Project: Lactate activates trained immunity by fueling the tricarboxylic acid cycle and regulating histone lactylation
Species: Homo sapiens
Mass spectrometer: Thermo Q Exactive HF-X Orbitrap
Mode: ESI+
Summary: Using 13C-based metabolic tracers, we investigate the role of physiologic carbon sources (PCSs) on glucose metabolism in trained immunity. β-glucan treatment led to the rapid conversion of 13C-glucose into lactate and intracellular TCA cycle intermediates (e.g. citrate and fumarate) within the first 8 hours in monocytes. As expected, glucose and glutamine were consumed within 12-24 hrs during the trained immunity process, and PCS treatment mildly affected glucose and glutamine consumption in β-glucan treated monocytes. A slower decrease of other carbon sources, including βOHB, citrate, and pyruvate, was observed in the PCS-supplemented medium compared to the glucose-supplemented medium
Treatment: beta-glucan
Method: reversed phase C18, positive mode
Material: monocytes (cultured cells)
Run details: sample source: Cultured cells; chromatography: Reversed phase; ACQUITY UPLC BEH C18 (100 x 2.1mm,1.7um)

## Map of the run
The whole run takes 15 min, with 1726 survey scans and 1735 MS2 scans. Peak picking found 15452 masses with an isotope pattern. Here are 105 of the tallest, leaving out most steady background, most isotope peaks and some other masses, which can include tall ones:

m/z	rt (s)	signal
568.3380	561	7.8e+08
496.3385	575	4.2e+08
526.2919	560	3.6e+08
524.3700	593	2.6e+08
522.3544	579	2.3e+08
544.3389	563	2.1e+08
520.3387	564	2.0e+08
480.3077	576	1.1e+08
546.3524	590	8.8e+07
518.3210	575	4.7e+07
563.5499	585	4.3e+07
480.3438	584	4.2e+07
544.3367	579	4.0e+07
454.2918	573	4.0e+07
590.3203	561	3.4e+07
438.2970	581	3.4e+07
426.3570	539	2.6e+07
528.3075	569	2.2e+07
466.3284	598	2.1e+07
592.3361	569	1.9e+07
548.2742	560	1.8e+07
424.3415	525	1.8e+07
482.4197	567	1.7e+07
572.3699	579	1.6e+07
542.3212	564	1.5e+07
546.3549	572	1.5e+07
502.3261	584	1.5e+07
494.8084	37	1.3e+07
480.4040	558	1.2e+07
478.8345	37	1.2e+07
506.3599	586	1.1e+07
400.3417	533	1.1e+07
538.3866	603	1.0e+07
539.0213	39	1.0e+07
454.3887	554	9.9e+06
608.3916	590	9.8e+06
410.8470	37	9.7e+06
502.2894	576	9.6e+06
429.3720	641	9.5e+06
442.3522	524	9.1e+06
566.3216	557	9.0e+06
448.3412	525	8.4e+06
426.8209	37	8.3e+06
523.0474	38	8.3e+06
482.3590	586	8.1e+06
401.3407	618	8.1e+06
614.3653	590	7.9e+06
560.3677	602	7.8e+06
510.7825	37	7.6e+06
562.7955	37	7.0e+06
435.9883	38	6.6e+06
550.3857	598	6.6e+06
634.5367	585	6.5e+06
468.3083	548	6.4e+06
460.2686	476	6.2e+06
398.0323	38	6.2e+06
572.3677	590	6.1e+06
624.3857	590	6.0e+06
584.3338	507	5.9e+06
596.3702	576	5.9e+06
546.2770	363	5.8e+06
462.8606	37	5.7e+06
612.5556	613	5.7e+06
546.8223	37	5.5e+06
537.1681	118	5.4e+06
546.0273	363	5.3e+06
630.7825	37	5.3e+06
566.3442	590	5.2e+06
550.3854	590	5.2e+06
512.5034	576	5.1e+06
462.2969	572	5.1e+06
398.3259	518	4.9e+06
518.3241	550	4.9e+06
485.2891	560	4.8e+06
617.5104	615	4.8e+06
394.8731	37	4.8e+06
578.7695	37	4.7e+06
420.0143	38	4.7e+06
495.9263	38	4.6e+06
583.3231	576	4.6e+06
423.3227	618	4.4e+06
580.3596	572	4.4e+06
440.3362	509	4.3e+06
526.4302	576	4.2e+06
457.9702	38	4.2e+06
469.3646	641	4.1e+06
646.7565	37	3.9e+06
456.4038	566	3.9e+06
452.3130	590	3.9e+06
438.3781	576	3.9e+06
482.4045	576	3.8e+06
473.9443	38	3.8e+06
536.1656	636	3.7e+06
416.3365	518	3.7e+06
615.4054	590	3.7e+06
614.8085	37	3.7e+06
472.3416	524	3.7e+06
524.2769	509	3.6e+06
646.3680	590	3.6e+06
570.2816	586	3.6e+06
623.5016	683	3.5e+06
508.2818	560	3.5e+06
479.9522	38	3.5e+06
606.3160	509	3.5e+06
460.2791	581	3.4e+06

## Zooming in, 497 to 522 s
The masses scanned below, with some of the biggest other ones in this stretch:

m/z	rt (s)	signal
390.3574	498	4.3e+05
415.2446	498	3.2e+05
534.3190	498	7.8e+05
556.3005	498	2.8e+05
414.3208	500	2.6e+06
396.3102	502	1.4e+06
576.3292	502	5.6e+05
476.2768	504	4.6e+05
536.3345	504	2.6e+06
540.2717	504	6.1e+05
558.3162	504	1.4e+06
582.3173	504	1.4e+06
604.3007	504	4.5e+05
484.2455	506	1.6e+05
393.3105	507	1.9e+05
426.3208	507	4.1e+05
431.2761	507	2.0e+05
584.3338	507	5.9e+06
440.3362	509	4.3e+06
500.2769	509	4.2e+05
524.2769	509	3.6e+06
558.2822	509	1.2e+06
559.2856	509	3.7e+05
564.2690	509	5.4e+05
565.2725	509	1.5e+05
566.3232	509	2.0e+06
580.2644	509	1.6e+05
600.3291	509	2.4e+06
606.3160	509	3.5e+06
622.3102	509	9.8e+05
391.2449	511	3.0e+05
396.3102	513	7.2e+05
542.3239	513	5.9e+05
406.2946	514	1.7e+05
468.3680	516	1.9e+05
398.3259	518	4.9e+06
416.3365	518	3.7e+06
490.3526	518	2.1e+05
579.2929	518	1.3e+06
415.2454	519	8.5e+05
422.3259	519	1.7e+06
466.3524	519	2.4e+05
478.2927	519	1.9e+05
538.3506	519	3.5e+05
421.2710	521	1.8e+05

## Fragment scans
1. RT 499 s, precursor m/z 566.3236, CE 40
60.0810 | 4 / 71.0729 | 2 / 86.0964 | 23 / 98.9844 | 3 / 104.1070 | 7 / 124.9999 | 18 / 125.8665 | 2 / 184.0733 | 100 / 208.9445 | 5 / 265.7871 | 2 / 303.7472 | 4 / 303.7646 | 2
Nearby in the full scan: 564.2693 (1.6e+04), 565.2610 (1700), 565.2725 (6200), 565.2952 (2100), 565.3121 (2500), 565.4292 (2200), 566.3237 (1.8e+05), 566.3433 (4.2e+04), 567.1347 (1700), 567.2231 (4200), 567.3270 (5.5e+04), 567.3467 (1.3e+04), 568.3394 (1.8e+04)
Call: A weak lead: PC 22:5, C30H50NO8P, [M+H-H2O]+.
Assigned peaks: 86.0964: C5H12N+; 104.1070: C5H14NO+; 124.9999: C2H6O4P+

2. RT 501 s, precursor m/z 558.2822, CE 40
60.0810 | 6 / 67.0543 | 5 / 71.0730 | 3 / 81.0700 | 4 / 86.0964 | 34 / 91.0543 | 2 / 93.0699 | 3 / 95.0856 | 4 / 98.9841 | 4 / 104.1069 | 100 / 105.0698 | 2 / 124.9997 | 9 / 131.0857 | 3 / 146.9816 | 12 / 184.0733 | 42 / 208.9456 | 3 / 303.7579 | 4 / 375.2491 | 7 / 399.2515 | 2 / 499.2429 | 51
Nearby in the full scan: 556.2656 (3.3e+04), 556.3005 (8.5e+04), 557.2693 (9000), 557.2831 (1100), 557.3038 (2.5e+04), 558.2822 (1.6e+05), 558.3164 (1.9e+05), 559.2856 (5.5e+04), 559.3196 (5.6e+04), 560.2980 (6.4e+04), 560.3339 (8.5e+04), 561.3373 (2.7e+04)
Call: Small ions: 104.1069 C5H14NO+, 86.0964 C5H12N+, 60.0810 C3H10N+. Possible markers: 104.1069 (choline). Formula: undetermined. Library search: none. The spectrum may be mixed.

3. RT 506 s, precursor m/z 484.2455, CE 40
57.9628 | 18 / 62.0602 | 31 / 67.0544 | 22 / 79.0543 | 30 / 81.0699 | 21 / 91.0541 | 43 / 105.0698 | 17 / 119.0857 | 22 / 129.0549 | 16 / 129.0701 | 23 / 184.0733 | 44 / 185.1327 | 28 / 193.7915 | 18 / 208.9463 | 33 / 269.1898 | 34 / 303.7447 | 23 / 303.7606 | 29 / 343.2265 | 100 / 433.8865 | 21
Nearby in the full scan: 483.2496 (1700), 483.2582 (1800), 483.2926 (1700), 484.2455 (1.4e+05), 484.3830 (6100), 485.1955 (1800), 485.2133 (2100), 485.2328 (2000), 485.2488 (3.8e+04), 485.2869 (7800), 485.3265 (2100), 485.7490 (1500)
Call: Ion formula probably C24H39NO7P+.
Assigned peaks: 62.0602: C2H8NO+; 67.0544: C5H7+; 79.0543: C6H7+; 81.0699: C6H9+; 91.0541: C7H7+; 105.0698: C8H9+; 119.0857: C9H11+; 129.0549: C6H9O3+; 129.0701: C10H9+; 185.1327: C14H17+; 269.1898: C19H25O+; 343.2265: C22H31O3+ (loss of C2H8NO4P)

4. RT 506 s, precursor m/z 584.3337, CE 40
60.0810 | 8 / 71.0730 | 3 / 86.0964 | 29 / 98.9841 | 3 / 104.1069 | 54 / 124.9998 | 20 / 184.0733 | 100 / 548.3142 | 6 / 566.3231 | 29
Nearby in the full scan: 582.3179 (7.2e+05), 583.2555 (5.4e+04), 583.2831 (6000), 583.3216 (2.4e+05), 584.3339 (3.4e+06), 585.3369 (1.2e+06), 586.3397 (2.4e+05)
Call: Elutes with scan 1, and together they fit one molecule, C30H50NO8P, as [M+H-H2O]+ there and [M+H]+ here. A weak lead: LPC 22:6;O, C30H50NO8P, [M+H]+.
Assigned peaks: 60.0810: C3H10N+; 86.0964: C5H12N+; 104.1069: C5H14NO+; 124.9998: C2H6O4P+; 548.3142: C30H47NO6P+ (loss of 2 H2O); 566.3231: C30H49NO7P+ (loss of H2O)

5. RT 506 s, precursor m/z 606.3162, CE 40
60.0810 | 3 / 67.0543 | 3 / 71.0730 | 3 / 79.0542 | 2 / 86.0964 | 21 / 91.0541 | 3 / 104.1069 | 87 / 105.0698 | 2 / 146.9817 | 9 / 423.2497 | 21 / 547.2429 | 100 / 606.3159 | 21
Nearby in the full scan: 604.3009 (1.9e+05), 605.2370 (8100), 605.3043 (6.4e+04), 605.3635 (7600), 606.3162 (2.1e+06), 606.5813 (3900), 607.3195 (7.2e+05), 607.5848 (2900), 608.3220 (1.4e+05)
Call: A weak lead: LPC 22:6;O, C30H50NO8P, [M+Na]+.
Assigned peaks: 86.0964: C5H12N+; 104.1069: C5H14NO+; 146.9817: C2H5NaO4P+; 547.2429: C27H41NaO8P+ (loss of C3H9N); 606.3159: precursor

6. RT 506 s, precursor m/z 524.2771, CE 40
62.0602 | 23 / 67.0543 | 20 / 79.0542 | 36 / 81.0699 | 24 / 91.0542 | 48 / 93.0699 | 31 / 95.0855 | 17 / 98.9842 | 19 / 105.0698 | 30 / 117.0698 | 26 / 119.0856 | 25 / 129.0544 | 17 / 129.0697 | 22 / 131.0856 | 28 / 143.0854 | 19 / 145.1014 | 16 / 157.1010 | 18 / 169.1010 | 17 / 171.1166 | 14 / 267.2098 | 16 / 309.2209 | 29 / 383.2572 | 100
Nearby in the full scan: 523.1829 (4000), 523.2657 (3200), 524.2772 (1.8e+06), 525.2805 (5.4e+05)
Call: C27H43NO7P+ fits the precursor's mass; [M+H]+ of C27H42NO7P. Structure not assigned.
Assigned peaks: 62.0602: C2H8NO+; 67.0543: C5H7+; 79.0542: C6H7+; 81.0699: C6H9+; 91.0542: C7H7+; 93.0699: C7H9+; 95.0855: C7H11+; 98.9842: H4O4P+; 105.0698: C8H9+; 117.0698: C9H9+; 119.0856: C9H11+; 129.0544: C6H9O3+; 129.0697: C10H9+; 131.0856: C10H11+; 143.0854: C11H11+; 145.1014: C11H13+; 157.1010: C12H13+; 169.1010: C13H13+; 171.1166: C13H15+; 267.2098: C20H27+; 309.2209: C22H29O+; 383.2572: C25H35O3+ (loss of C2H8NO4P)

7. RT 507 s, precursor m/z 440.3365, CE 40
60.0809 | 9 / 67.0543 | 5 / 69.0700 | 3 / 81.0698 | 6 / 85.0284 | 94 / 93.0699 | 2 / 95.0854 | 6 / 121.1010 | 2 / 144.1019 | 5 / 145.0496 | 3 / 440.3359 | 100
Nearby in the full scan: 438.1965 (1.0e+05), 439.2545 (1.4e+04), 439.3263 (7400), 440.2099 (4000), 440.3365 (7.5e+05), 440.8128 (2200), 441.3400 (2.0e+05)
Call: Level 3: CAR 18:2;O | C25H45NO5 | [M+H]+. Only the carbons, unsaturation and extra oxygens of the chain are known.
Assigned peaks: 60.0809: C3H10N+; 67.0543: C5H7+; 81.0698: C6H9+; 85.0284: C4H5O2+; 95.0854: C7H11+; 144.1019: C7H14NO2+; 440.3359: precursor

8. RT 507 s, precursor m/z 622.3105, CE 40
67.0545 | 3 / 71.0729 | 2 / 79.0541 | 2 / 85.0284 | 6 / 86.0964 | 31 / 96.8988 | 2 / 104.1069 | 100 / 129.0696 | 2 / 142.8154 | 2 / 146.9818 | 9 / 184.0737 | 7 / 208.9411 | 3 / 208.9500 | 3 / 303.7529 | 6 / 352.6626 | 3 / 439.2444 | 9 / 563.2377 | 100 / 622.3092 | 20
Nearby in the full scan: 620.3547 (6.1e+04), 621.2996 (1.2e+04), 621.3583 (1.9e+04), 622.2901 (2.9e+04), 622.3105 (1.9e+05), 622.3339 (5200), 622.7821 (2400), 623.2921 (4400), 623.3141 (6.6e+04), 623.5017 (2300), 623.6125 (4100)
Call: A weak lead: PC 22:5;O, C30H50NO9P, [M+Na]+.
Assigned peaks: 85.0284: C4H5O2+; 86.0964: C5H12N+; 104.1069: C5H14NO+; 146.9818: C2H5NaO4P+; 563.2377: C27H41NaO9P+ (loss of C3H9N); 622.3092: precursor

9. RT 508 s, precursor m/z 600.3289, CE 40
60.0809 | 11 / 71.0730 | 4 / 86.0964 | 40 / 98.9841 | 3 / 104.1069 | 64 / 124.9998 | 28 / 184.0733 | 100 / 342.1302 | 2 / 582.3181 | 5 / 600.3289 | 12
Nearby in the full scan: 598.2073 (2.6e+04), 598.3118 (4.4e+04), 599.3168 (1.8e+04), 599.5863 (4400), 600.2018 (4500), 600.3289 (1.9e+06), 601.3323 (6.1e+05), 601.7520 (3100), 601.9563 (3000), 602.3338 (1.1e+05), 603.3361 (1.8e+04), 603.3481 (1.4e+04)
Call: Elutes with scan 8, and together they fit one molecule, C30H50NO9P, as [M+Na]+ there and [M+H]+ here. The ion is then C30H51NO9P+.
Assigned peaks: 60.0809: C3H10N+; 86.0964: C5H12N+; 104.1069: C5H14NO+; 124.9998: C2H6O4P+; 582.3181: C30H49NO8P+ (loss of H2O); 600.3289: precursor

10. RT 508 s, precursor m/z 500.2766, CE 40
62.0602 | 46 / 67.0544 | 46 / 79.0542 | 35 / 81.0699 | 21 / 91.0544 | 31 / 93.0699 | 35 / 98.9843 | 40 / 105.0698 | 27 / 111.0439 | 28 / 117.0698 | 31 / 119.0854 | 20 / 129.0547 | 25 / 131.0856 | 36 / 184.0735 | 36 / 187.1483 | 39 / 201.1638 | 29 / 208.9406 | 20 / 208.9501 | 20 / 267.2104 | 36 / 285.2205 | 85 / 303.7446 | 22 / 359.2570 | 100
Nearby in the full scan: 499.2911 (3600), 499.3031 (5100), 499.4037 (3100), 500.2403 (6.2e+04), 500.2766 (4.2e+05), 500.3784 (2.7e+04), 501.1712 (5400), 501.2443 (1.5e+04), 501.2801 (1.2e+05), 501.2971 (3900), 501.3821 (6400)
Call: Composition C25H43NO7P+; not identified further.
Assigned peaks: 62.0602: C2H8NO+; 67.0544: C5H7+; 79.0542: C6H7+; 81.0699: C6H9+; 91.0544: C7H7+; 93.0699: C7H9+; 98.9843: H4O4P+; 105.0698: C8H9+; 111.0439: C6H7O2+; 117.0698: C9H9+; 119.0854: C9H11+; 129.0547: C6H9O3+; 131.0856: C10H11+; 187.1483: C14H19+; 201.1638: C15H21+; 267.2104: C20H27+; 285.2205: C20H29O+; 359.2570: C23H35O3+ (loss of C2H8NO4P)

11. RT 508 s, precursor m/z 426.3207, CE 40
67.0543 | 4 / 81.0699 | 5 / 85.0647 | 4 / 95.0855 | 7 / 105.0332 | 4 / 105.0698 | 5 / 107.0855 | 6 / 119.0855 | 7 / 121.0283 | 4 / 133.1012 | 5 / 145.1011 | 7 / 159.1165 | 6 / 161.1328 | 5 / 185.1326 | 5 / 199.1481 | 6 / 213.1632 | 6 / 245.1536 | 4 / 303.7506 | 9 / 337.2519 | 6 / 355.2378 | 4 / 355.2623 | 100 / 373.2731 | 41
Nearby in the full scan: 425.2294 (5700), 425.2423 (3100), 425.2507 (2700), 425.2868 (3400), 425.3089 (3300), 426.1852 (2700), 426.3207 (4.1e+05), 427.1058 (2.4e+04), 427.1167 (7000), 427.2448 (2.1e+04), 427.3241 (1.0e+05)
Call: Level 3: C24H40O5 | [M+NH4]+ | cholic acid or isomer | CC(CCC(=O)O)C1CCC2C3C(O)CC4CC(O)CCC4(C)C3CC(O)C12C.
Assigned peaks: 67.0543: C5H7+; 81.0699: C6H9+; 85.0647: C5H9O+; 95.0855: C7H11+; 105.0698: C8H9+; 107.0855: C8H11+; 119.0855: C9H11+; 133.1012: C10H13+; 145.1011: C11H13+; 159.1165: C12H15+; 161.1328: C12H17+; 185.1326: C14H17+; 199.1481: C15H19+; 213.1632: C16H21+; 337.2519: C24H33O+; 355.2623: C24H35O2+; 373.2731: C24H37O3+ (loss of 2 H2O + NH3)

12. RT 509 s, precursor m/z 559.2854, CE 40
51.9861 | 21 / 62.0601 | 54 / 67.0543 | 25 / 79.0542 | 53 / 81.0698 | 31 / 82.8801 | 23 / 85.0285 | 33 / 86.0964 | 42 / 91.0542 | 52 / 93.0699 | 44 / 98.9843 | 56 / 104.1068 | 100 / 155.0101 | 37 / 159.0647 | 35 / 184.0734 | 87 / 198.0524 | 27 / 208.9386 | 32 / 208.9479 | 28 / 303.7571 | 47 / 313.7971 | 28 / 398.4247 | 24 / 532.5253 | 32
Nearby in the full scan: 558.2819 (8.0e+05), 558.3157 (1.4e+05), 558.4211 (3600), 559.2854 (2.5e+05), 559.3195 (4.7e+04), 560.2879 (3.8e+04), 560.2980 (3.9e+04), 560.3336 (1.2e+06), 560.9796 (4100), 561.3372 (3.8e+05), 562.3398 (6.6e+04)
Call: Small ions: 104.1068 C5H14NO+, 93.0699 C7H9+, 91.0542 C7H7+, 86.0964 C5H12N+, 85.0285 C4H5O2+, 81.0698 C6H9+, 79.0542 C6H7+, 67.0543 C5H7+, 62.0601 C2H8NO+. Possible markers: 104.1068 (choline), 91.0542 (benzyl or tropylium). Formula: undetermined. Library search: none.

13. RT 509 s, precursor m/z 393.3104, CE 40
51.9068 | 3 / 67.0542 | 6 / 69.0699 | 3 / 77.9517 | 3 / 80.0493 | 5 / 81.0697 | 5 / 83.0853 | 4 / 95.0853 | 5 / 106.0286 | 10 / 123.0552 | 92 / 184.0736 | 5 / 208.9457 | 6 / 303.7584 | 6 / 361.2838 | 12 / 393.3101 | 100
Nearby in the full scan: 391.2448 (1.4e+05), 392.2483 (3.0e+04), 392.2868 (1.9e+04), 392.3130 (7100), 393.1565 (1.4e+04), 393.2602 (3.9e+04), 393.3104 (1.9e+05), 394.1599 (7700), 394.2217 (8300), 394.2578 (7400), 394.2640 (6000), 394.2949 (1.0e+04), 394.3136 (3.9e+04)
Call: Ion C23H41N2O3+; neutral C23H40N2O3, RDBE 5; structure open.
Assigned peaks: 67.0542: C5H7+; 80.0493: C5H6N+; 81.0697: C6H9+; 95.0853: C7H11+; 106.0286: C6H4NO+; 123.0552: C6H7N2O+; 361.2838: C22H37N2O2+ (loss of CH4O); 393.3101: precursor

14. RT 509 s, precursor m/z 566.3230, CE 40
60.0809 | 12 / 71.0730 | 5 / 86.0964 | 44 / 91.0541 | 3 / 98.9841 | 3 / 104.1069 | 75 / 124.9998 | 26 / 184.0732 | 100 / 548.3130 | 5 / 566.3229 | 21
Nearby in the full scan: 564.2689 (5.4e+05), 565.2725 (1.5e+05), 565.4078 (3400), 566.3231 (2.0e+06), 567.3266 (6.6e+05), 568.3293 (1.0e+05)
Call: Ion formula probably C30H49NO7P+.
Assigned peaks: 60.0809: C3H10N+; 86.0964: C5H12N+; 104.1069: C5H14NO+; 124.9998: C2H6O4P+; 548.3130: C30H47NO6P+ (loss of H2O); 566.3229: precursor

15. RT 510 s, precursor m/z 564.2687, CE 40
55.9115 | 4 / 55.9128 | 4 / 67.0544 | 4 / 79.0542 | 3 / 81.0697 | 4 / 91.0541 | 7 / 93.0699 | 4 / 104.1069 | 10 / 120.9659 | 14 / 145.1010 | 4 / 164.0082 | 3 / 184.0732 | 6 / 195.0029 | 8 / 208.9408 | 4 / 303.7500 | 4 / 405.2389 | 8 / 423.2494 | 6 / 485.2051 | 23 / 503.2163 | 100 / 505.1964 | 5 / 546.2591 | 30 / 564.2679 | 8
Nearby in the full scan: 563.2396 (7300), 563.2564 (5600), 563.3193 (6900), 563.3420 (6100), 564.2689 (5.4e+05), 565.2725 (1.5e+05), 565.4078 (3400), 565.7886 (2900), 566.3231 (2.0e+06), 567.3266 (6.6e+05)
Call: Ion formula probably C27H44NNaO8P+.
Assigned peaks: 67.0544: C5H7+; 91.0541: C7H7+; 104.1069: C5H14NO+; 145.1010: C11H13+; 195.0029: C3H9NaO6P+; 423.2494: C25H36NaO4+ (loss of C2H8NO4P); 503.2163: C25H37NaO7P+ (loss of C2H7NO); 505.1964: C24H35NaO8P+ (loss of C3H9N); 546.2591: C27H42NNaO7P+ (loss of H2O); 564.2679: precursor

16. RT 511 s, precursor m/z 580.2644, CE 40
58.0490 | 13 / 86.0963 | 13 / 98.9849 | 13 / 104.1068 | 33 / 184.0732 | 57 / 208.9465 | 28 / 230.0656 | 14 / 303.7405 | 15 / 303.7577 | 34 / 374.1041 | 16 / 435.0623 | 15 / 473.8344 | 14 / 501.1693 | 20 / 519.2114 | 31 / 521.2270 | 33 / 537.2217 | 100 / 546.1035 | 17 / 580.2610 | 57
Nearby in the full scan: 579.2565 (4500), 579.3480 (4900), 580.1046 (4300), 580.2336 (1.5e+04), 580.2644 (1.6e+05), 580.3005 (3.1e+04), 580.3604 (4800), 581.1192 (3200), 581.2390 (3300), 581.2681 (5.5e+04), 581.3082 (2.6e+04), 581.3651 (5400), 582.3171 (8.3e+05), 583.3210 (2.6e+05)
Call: Small ions: 104.1068 C5H14NO+, 86.0963 C5H12N+. Possible markers: 104.1068 (choline). Formula: undetermined. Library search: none.

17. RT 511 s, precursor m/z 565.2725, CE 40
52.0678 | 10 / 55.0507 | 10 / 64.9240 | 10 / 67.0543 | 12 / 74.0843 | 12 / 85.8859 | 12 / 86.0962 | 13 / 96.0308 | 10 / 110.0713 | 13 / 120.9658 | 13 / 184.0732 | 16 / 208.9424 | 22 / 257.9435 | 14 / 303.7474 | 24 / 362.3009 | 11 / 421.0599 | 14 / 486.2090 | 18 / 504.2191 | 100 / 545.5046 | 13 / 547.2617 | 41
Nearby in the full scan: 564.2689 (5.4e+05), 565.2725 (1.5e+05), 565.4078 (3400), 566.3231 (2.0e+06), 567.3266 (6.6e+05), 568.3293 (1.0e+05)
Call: Precursor loses H2O to 547.2617. Small ions: 110.0713 C5H8N3+, 86.0962 C5H12N+, 67.0543 C5H7+. Formula: undetermined. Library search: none.

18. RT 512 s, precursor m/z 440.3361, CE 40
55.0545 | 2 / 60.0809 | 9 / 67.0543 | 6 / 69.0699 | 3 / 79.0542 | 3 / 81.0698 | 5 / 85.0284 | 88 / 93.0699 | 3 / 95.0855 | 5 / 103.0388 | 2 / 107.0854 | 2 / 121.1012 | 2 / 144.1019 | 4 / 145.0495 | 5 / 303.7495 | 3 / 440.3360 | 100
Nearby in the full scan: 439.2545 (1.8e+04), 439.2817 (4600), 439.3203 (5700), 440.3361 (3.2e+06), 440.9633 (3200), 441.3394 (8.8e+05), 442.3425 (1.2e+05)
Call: CAR 18:2;O, C25H45NO5, [M+H]+; acylcarnitine by its class-specific fragments.
Assigned peaks: 60.0809: C3H10N+; 67.0543: C5H7+; 81.0698: C6H9+; 85.0284: C4H5O2+; 95.0855: C7H11+; 144.1019: C7H14NO2+; 145.0495: C6H9O4+; 440.3360: precursor

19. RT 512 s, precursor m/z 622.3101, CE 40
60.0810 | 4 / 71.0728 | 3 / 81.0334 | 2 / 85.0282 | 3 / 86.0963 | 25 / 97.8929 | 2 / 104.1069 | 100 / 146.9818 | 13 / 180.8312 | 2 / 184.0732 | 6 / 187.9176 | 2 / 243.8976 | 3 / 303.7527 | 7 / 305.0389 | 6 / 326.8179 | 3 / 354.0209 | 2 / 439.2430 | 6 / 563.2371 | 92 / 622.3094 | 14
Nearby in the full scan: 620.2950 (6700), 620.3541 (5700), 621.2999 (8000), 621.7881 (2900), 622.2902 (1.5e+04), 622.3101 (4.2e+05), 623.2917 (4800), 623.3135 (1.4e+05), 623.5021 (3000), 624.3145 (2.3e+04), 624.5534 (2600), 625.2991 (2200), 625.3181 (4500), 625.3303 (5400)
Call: A weak lead: PC 22:5;O, C30H50NO9P, [M+Na]+.
Assigned peaks: 86.0963: C5H12N+; 104.1069: C5H14NO+; 146.9818: C2H5NaO4P+; 439.2430: C18H41NaO8P+ (loss of C12H9NO); 563.2371: C27H41NaO9P+ (loss of C3H9N); 622.3094: precursor

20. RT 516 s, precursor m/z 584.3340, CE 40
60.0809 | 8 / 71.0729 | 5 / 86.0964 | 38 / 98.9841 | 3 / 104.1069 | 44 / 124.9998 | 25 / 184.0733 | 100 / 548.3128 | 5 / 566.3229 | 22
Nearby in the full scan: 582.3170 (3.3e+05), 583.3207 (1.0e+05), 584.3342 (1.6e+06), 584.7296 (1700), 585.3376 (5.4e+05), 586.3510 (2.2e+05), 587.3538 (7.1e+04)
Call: This mass peaks at the same time as that of scan 1, and the two masses fit one molecule, C30H50NO8P, as [M+H-H2O]+ there and [M+H]+ here. A weak lead: LPC 22:6;O, C30H50NO8P, [M+H]+.
Assigned peaks: 60.0809: C3H10N+; 86.0964: C5H12N+; 104.1069: C5H14NO+; 124.9998: C2H6O4P+; 548.3128: C30H47NO6P+ (loss of 2 H2O); 566.3229: C30H49NO7P+ (loss of H2O)

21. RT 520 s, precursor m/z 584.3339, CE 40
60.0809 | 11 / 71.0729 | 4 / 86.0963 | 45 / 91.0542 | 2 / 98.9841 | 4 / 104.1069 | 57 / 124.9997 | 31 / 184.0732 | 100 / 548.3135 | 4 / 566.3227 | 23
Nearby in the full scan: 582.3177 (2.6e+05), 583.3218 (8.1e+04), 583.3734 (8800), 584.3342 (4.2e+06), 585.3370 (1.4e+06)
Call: This mass peaks at the same time as that of scan 1, and together they fit one molecule, C30H50NO8P, as [M+H-H2O]+ there and [M+H]+ here. A weak lead: LPC 22:6;O, C30H50NO8P, [M+H]+.
Assigned peaks: 60.0809: C3H10N+; 86.0963: C5H12N+; 98.9841: H4O4P+; 104.1069: C5H14NO+; 124.9997: C2H6O4P+; 548.3135: C30H47NO6P+ (loss of 2 H2O); 566.3227: C30H49NO7P+ (loss of H2O)

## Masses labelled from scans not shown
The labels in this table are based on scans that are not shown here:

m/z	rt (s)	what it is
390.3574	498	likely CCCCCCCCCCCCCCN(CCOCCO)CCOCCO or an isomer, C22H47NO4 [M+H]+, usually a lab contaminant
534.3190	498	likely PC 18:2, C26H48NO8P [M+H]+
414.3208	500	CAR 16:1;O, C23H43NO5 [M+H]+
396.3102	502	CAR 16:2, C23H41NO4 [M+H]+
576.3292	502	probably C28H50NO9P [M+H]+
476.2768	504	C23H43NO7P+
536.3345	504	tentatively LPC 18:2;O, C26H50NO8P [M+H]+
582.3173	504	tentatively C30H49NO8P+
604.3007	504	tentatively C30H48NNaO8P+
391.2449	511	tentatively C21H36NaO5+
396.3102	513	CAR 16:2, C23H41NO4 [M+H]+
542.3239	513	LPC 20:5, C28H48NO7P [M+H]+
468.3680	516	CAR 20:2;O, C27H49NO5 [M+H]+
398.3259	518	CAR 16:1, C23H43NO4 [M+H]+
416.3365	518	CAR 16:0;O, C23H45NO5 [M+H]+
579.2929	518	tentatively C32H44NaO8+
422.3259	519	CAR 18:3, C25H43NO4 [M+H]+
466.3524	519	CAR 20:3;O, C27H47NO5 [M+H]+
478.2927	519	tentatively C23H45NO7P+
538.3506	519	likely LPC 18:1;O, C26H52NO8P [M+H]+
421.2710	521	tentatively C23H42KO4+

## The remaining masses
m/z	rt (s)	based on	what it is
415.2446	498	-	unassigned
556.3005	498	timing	probably [M+Na]+ of the molecule that gives 534.3190 (likely PC 18:2)
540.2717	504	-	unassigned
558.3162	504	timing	probably [M+Na]+ of the molecule that gives 536.3345 (tentatively LPC 18:2;O)
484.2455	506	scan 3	tentatively C24H39NO7P+
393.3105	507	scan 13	C23H41N2O3+
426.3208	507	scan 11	tentatively cholic acid or an isomer, C24H40O5 [M+NH4]+
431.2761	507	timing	probably [M+Na]+ of the molecule that gives 426.3208 (tentatively cholic acid or an isomer)
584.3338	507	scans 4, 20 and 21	tentatively LPC 22:6;O, C30H50NO8P [M+H]+
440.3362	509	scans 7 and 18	CAR 18:2;O, C25H45NO5 [M+H]+
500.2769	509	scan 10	C25H43NO7P+
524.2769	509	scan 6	probably C27H42NO7P [M+H]+
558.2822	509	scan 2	unassigned
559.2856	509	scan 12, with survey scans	probably an isotope peak of 558.2822
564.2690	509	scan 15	tentatively C27H44NNaO8P+
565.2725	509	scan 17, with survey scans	probably an isotope peak of 564.2690
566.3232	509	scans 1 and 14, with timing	probably [M+H-H2O]+ of the molecule that gives 584.3338 (tentatively LPC 22:6;O)
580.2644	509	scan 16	unassigned
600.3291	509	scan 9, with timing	probably [M+H]+ of the molecule that gives 622.3102 (tentatively PC 22:5;O)
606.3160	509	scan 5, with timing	probably [M+Na]+ of the molecule that gives 584.3338 (tentatively LPC 22:6;O)
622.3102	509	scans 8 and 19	tentatively PC 22:5;O, C30H50NO9P [M+Na]+
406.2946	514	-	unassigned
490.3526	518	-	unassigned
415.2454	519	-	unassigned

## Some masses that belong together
- At 498 s, 2 masses probably come from one molecule, likely PC 18:2 (C26H48NO8P): 534.3190 [M+H]+ and 556.3005 [M+Na]+.
- At 504 s, 2 masses probably come from one molecule, tentatively LPC 18:2;O (C26H50NO8P): 536.3345 [M+H]+ and 558.3162 [M+Na]+.
- At 507 s, 3 masses probably come from one molecule, tentatively LPC 22:6;O (C30H50NO8P): 584.3338 [M+H]+, 606.3160 [M+Na]+ and 566.3232 [M+H-H2O]+.
- At 507 s, 2 masses probably come from one molecule, tentatively cholic acid or an isomer (C24H40O5): 426.3208 [M+NH4]+ and 431.2761 [M+Na]+.
- At 509 s, 2 masses probably come from one molecule, tentatively PC 22:5;O (C30H50NO9P): 622.3102 [M+Na]+ and 600.3291 [M+H]+.